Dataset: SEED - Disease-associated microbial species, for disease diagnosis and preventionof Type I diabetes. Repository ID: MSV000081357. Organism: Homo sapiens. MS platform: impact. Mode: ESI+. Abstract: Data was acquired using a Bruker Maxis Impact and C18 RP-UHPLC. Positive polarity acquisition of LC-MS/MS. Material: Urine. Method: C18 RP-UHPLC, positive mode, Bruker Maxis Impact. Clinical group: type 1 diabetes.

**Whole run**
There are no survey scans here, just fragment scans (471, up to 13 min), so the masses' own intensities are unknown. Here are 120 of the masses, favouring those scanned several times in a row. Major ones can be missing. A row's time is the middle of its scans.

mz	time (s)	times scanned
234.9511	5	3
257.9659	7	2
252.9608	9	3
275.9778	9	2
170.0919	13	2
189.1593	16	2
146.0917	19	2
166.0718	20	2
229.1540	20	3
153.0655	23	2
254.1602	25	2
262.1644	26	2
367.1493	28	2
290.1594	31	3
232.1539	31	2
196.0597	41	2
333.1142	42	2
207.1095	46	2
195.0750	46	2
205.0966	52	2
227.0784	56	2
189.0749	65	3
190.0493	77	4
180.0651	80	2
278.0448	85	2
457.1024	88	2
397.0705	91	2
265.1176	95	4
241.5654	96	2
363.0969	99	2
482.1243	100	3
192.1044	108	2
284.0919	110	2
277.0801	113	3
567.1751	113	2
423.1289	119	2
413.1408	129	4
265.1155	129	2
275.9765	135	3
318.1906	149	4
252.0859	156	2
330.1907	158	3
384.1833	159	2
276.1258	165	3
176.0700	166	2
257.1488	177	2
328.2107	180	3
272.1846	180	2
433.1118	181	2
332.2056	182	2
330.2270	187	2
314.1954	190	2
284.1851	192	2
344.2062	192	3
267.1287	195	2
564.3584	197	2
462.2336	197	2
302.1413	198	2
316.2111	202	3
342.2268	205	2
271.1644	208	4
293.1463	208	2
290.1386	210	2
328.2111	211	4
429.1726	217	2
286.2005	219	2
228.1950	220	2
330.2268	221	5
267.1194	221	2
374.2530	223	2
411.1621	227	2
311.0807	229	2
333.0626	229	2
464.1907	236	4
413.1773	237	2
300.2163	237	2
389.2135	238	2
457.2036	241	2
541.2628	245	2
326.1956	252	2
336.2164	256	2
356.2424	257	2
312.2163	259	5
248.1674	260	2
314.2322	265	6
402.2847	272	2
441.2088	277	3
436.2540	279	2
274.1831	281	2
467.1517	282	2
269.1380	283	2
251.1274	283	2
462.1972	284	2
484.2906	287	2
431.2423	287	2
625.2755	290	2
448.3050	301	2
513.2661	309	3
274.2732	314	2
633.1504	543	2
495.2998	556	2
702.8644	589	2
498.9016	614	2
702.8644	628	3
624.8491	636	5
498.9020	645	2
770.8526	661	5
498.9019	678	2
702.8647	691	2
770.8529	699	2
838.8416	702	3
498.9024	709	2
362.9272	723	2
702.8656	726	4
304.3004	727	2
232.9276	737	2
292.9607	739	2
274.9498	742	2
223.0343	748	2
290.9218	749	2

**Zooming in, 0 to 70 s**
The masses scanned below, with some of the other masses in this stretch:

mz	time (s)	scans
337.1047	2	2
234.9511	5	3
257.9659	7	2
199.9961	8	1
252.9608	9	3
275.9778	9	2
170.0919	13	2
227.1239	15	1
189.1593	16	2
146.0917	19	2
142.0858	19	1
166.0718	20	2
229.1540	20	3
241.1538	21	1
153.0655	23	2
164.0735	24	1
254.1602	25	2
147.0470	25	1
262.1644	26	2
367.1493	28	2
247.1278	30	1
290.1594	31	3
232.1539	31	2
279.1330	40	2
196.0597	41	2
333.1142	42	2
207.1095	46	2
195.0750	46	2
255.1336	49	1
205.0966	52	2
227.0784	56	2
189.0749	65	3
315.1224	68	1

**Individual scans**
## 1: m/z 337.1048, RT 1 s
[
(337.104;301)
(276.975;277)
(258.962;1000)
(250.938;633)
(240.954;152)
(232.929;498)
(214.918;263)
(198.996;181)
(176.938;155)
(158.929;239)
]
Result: Best ion formula, uncertain: C18H18NaO5+. This ion alone may not settle the call. Much of the strong signal is not assigned to this ion.

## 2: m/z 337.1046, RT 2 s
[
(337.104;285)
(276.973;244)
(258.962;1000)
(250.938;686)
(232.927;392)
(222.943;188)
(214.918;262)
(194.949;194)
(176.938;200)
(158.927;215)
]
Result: Best ion formula, uncertain: C18H18NaO5+. This ion alone may not settle the call. Much of the strong signal is not assigned to this ion.

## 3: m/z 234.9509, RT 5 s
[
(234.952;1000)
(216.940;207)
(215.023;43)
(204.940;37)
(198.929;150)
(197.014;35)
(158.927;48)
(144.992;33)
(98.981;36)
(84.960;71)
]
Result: Reads as inorganic or metal-containing ion.

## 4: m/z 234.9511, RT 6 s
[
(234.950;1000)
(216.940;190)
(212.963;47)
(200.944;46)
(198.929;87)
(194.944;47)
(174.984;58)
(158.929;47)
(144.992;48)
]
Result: Reads as inorganic or metal-containing ion.

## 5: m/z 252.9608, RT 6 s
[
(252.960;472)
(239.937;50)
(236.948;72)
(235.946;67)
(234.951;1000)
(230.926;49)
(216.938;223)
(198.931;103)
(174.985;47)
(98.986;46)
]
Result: Reads as inorganic or metal-containing ion.

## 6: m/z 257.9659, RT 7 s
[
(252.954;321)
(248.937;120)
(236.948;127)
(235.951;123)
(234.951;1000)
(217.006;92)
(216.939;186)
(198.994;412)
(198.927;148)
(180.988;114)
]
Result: Reads as inorganic or metal-containing ion.

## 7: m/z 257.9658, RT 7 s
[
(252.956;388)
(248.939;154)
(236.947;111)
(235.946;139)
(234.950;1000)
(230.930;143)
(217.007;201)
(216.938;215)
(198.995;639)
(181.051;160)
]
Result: Reads as inorganic or metal-containing ion.

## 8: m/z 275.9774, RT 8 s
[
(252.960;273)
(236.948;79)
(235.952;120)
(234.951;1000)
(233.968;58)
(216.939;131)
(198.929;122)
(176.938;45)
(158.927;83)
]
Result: Reads as inorganic or metal-containing ion.

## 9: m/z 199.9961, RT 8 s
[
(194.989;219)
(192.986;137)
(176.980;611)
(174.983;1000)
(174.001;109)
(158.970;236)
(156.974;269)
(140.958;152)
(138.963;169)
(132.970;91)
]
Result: Reads as inorganic or metal-containing ion.

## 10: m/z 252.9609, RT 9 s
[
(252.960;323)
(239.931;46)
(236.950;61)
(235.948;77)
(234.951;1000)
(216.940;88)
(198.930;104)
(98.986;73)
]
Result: Reads as inorganic or metal-containing ion.

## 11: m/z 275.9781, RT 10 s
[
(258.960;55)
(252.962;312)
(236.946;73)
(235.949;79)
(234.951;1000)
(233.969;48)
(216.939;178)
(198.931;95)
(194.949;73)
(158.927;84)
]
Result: Reads as inorganic or metal-containing ion.

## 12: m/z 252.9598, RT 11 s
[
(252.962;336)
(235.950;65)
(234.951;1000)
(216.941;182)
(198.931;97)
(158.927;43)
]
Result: Reads as inorganic or metal-containing ion.

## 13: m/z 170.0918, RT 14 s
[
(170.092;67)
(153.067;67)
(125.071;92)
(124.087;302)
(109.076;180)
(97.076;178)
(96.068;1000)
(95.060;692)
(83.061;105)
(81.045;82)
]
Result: [M+H]+ of C7H11N3O2, probably 3-methylhistidine, Cn1cncc1CC(N)C(=O)O. Likely class: Carboxylic acids and derivatives.
Peak formulas, by exact mass: 170.092 precursor; 153.067 C7H9N2O2+ (NH3 lost); 125.071 C6H9N2O+ (CH3NO lost); 124.087 C6H10N3+ (CH2O2 lost); 109.076 C6H9N2+ (CH3NO2 lost); 97.076 C5H9N2+ (C2H3NO2 lost); 95.060 C5H7N2+ (C2H5NO2 lost); 83.061 C4H7N2+ (C3H5NO2 lost); 81.045 C4H5N2+ (C3H7NO2 lost)
Structure candidates for C7H11N3O2 [M+H]+, most likely first: 3-methylhistidine, Cn1cncc1CC(N)C(=O)O (75%); 1-Methyl-L-histidine, Cn1cnc(CC(N)C(=O)O)c1 (5%); not listed (20%)

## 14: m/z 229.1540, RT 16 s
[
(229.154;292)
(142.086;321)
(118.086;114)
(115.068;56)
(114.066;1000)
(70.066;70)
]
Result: Best ion formula, uncertain: C11H21N2O3+. A better scan would help confirm this.
Peak formulas, by exact mass: 229.154 precursor; 142.086 C7H12NO2+ (C4H9NO lost); 118.086 C5H12NO2+; 70.066 C4H8N+

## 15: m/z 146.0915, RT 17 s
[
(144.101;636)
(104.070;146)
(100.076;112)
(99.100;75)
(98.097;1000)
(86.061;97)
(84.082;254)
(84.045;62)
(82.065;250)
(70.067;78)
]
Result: C5H12N3O2+; most likely C5H11N3O2 as [M+H]+. No structure assigned. Much of the strong signal is not assigned to this ion.

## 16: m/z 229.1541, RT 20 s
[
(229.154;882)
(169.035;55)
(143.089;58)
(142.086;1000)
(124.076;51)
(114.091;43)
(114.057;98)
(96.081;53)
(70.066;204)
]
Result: [M]+ of C11H21N2O3; best candidate, uncertain: Tmap, CC(C(=O)N1CCCC1C(=O)[O-])[N+](C)(C)C.
Peak formulas, by exact mass: 229.154 precursor; 142.086 C7H12NO2+ (C4H9NO lost); 124.076 C7H10NO+; 114.091 C6H12NO+; 96.081 C6H10N+; 70.066 C4H8N+
Structure candidates, most likely first: Tmap, CC(C(=O)N1CCCC1C(=O)[O-])[N+](C)(C)C as [M]+ (68%); C[N+](C)(C)CCC(=O)N1CCCC1C(=O)O as [M]+ (in silico) (3%); not listed (29%)

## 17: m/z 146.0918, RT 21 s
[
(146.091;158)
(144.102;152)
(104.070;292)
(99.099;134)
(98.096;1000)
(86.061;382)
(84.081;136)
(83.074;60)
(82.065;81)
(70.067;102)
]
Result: C5H12N3O2+; most likely C5H11N3O2 as [M+H]+. No structure assigned. Much of the strong signal is not assigned to this ion.

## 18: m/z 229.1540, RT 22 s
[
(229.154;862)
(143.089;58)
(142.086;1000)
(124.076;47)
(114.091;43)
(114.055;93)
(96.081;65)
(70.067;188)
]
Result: [M]+ of C11H21N2O3; best candidate, uncertain: Tmap, CC(C(=O)N1CCCC1C(=O)[O-])[N+](C)(C)C.
Peak formulas, by exact mass: 229.154 precursor; 142.086 C7H12NO2+ (C4H9NO lost); 124.076 C7H10NO+; 114.091 C6H12NO+; 114.055 C5H8NO2+; 96.081 C6H10N+; 70.067 C4H8N+
Structure candidates, most likely first: Tmap, CC(C(=O)N1CCCC1C(=O)[O-])[N+](C)(C)C as [M]+ (69%); C[N+](C)(C)CCC(=O)N1CCCC1C(=O)O as [M]+ (in silico) (3%); not listed (28%)

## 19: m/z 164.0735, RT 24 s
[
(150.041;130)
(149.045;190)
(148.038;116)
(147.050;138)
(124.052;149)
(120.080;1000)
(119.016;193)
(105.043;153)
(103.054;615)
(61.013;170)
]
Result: Precursor loses C2H7N to 119.016. No confident formula. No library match.

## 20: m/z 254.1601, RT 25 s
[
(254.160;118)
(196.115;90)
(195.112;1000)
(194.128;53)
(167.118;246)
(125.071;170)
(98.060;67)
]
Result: Tentatively Verpacamide A, NC(N)=NCCCC1NC(=O)C2CCCN2C1=O or a related isomer (C11H19N5O2, [M+H]+). Likely class: Carboxylic acids and derivatives.
Peak formulas, by exact mass: 254.160 precursor; 195.112 C10H15N2O2+ (CH5N3 lost); 194.128 C10H16N3O+ (CH4N2O lost); 167.118 C9H15N2O+ (C2H5N3O lost); 125.071 C6H9N2O+; 98.060 C5H8NO+

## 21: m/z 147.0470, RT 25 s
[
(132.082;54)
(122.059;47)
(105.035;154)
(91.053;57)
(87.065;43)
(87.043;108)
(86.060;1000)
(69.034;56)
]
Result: Precursor loses C2H2O to 105.035. Small ions: 87.043 C4H7O2+, 86.060 C4H8NO+. No confident formula. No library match.

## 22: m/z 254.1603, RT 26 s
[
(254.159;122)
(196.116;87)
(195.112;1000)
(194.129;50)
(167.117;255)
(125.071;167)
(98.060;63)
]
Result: Tentatively Verpacamide A, NC(N)=NCCCC1NC(=O)C2CCCN2C1=O or a related isomer (C11H19N5O2, [M+H]+). Likely class: Carboxylic acids and derivatives.
Peak formulas, by exact mass: 254.159 precursor; 195.112 C10H15N2O2+ (CH5N3 lost); 194.129 C10H16N3O+ (CH4N2O lost); 167.117 C9H15N2O+ (C2H5N3O lost); 125.071 C6H9N2O+; 98.060 C5H8NO+

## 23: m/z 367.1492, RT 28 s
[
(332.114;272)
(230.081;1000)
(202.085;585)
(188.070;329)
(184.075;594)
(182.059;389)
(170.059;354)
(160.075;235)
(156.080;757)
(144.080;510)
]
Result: The ion at 184.075 would be the monomer if this is a proton-bound dimer. Precursor loses H2O + NH3 to 332.114. Candidate ion formulas, none certain: C17H23N2O7+, score 0.29. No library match.

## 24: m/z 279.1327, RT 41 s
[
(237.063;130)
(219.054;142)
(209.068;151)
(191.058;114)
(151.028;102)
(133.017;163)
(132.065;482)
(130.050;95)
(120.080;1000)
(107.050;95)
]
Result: Best ion formula, uncertain: C14H19N2O4+. A better scan would help confirm this.
Peak formulas, by exact mass: 132.065 C5H10NO3+; 130.050 C5H8NO3+; 120.080 C8H10N+; 107.050 C7H7O+

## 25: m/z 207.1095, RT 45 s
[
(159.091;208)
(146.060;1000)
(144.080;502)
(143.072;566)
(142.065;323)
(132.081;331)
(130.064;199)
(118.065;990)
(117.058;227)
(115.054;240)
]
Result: Ion formula C9H16N2NaO2+; adduct and structure open. This ion alone may not settle the call. Much of the strong signal is not assigned to this ion.

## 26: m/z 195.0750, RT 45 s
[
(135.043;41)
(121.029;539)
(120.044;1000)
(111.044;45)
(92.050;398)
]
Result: [M+H]+ of C9H10N2O3, probably 4-Aminohippuric acid, Nc1ccc(C(=O)NCC(=O)O)cc1. Likely class: Benzene and substituted derivatives.
Peak formulas, by exact mass: 135.043 C8H7O2+ (CH4N2O lost); 121.029 C7H5O2+ (C2H6N2O lost); 120.044 C7H6NO+ (C2H5NO2 lost); 111.044 C6H7O2+ (C3H4N2O lost); 92.050 C6H6N+
Structure candidates for C9H10N2O3 [M+H]+, most likely first: 4-Aminohippuric acid, Nc1ccc(C(=O)NCC(=O)O)cc1 (82%); not listed (18%)

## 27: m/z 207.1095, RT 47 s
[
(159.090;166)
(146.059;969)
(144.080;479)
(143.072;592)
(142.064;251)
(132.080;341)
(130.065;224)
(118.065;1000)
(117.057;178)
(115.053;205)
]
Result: [M+Na]+ of C9H16N2O2, probably N-[3-(2-oxopyrrolidin-1-yl)propyl]acetamide, CC(=O)NCCCN1CCCC1=O. This ion alone may not settle the call.
Peak formulas, by exact mass: 159.090 C8H12N2Na+ (CH4O2 lost); 144.080 C8H11NNa+ (CH5NO2 lost); 132.080 C9H10N+; 130.065 C9H8N+; 118.065 C8H8N+

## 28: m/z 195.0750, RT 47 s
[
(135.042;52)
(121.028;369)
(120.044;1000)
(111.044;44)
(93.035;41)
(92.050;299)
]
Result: [M+H]+ of C9H10N2O3, probably 4-Aminohippuric acid, Nc1ccc(C(=O)NCC(=O)O)cc1. Likely class: Benzene and substituted derivatives.
Peak formulas, by exact mass: 135.042 C8H7O2+ (CH4N2O lost); 121.028 C7H5O2+ (C2H6N2O lost); 120.044 C7H6NO+ (C2H5NO2 lost); 111.044 C6H7O2+ (C3H4N2O lost); 93.035 C6H5O+; 92.050 C6H6N+
Structure candidates for C9H10N2O3 [M+H]+, most likely first: 4-Aminohippuric acid, Nc1ccc(C(=O)NCC(=O)O)cc1 (82%); not listed (18%)

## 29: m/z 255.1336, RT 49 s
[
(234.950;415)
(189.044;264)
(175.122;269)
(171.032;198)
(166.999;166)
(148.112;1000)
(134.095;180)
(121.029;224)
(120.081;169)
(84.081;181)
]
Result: Best ion formula, uncertain: C12H19N2O4+. A better scan would help confirm this.
Peak formulas, by exact mass: 175.122 C11H15N2+ (CH4O4 lost); 148.112 C10H14N+; 134.095 C9H12N+; 121.029 C7H5O2+; 120.081 C8H10N+; 84.081 C5H10N+

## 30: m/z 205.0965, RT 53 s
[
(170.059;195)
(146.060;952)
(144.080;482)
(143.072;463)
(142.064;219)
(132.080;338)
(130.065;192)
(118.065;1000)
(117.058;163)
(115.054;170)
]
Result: Putatively Tryptophan (C11H12N2O2, [M+H]+): NC(Cc1c[nH]c2ccccc12)C(=O)O. Class: Organoheterocyclic compounds > Indoles and derivatives.
Peak formulas, by exact mass: 170.059 C11H8NO+ (H2O + NH3 lost); 146.060 C9H8NO+ (C2H5NO lost); 144.080 C10H10N+ (CH3NO2 lost); 142.064 C10H8N+ (CH5NO2 lost); 132.080 C9H10N+ (C2H3NO2 lost); 130.065 C9H8N+ indolylmethyl (quinolinium); 118.065 C8H8N+ (C3H5NO2 lost); 115.054 C9H7+ (C2H6N2O2 lost)

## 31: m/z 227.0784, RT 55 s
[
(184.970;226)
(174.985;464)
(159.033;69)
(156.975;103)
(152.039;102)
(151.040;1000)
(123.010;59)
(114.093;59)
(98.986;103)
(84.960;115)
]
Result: Elutes with scan 30, and together they fit one molecule, C11H12N2O2, as [M+H]+ there and [M+Na]+ here. The ion is then C11H12N2NaO2+.

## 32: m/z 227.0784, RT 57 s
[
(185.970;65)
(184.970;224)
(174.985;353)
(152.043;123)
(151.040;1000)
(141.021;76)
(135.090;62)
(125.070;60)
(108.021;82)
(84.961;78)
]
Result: Elutes with scan 30, and the two masses fit one molecule, C11H12N2O2, as [M+H]+ there and [M+Na]+ here. So this ion is probably C11H12N2NaO2+.
Peak formulas, by exact mass: 125.070 C6H9N2O+

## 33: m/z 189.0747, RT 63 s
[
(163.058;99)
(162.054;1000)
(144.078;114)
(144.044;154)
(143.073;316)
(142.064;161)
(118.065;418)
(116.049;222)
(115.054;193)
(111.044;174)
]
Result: Ion formula C11H10NO2+; adduct and structure open. The selected precursor is its M+1 isotope peak.

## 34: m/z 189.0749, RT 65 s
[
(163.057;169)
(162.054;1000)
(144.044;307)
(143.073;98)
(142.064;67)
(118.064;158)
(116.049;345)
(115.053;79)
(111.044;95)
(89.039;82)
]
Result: Best ion formula, uncertain: C11H10NO2+. The selected precursor is its M+1 isotope peak.

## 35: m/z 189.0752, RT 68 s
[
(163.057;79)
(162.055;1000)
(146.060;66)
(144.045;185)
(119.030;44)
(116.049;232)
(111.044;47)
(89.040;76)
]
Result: Best ion formula, uncertain: C11H10NO2+. The selected precursor is its M+1 isotope peak.

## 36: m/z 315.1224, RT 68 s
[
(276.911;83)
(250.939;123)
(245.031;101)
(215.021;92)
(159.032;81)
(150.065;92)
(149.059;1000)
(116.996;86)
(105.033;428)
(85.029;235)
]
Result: [M+H]+ of C18H18O5, probably Diethylene glycol dibenzoate, O=C(OCCOCCOC(=O)c1ccccc1)c1ccccc1.
Peak formulas, by exact mass: 149.059 C9H9O2+; 105.033 C7H5O+ benzoyl; 85.029 C4H5O2+
Structure candidates for C18H18O5 [M+H]+, most likely first: Diethylene glycol dibenzoate, O=C(OCCOCCOC(=O)c1ccccc1)c1ccccc1 (79%); not listed (21%)

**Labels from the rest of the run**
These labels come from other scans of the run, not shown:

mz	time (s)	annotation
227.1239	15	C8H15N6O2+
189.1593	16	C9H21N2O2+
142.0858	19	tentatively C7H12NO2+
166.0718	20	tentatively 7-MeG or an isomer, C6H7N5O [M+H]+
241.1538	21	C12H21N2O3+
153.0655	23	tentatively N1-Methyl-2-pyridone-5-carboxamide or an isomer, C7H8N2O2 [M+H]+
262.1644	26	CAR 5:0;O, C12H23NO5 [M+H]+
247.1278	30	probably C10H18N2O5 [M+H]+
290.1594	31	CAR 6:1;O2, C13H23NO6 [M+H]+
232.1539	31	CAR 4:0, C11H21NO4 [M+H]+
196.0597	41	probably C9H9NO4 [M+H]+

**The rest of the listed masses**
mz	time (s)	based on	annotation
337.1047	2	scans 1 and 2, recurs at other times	tentatively C18H18NaO5+ (the spectrum may be mixed) (perhaps background, or a peak's tail)
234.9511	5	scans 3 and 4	probably an inorganic or metal-containing ion
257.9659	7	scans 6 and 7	probably an inorganic or metal-containing ion
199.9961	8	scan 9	probably an inorganic or metal-containing ion
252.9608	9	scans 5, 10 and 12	probably an inorganic or metal-containing ion
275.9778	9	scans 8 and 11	probably an inorganic or metal-containing ion
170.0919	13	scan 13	likely 3-methylhistidine, C7H11N3O2 [M+H]+
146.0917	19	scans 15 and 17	probably C5H11N3O2 [M+H]+ (the spectrum may be mixed)
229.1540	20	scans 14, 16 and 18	tentatively Tmap, C11H21N2O3 [M]+
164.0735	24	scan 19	unknown
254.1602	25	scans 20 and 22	tentatively Verpacamide A or an isomer, C11H19N5O2 [M+H]+
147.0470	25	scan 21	unknown
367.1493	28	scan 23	unknown
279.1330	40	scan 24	tentatively C14H19N2O4+
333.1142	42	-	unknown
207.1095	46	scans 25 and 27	likely N-[3-(2-oxopyrrolidin-1-yl)propyl]acetamide, C9H16N2O2 [M+Na]+
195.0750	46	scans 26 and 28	likely 4-Aminohippuric acid, C9H10N2O3 [M+H]+
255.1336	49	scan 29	tentatively C12H19N2O4+
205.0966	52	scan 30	putatively Tryptophan, C11H12N2O2 [M+H]+
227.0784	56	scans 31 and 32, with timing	probably [M+Na]+ of the molecule that gives 205.0966 (putatively Tryptophan)
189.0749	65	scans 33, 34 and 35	perhaps an isotope peak of C11H10NO2+
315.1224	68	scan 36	likely Diethylene glycol dibenzoate, C18H18O5 [M+H]+, usually a lab contaminant

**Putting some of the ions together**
- At 52 s, 2 masses probably come from one molecule, putatively Tryptophan (C11H12N2O2): 205.0966 [M+H]+ and 227.0784 [M+Na]+.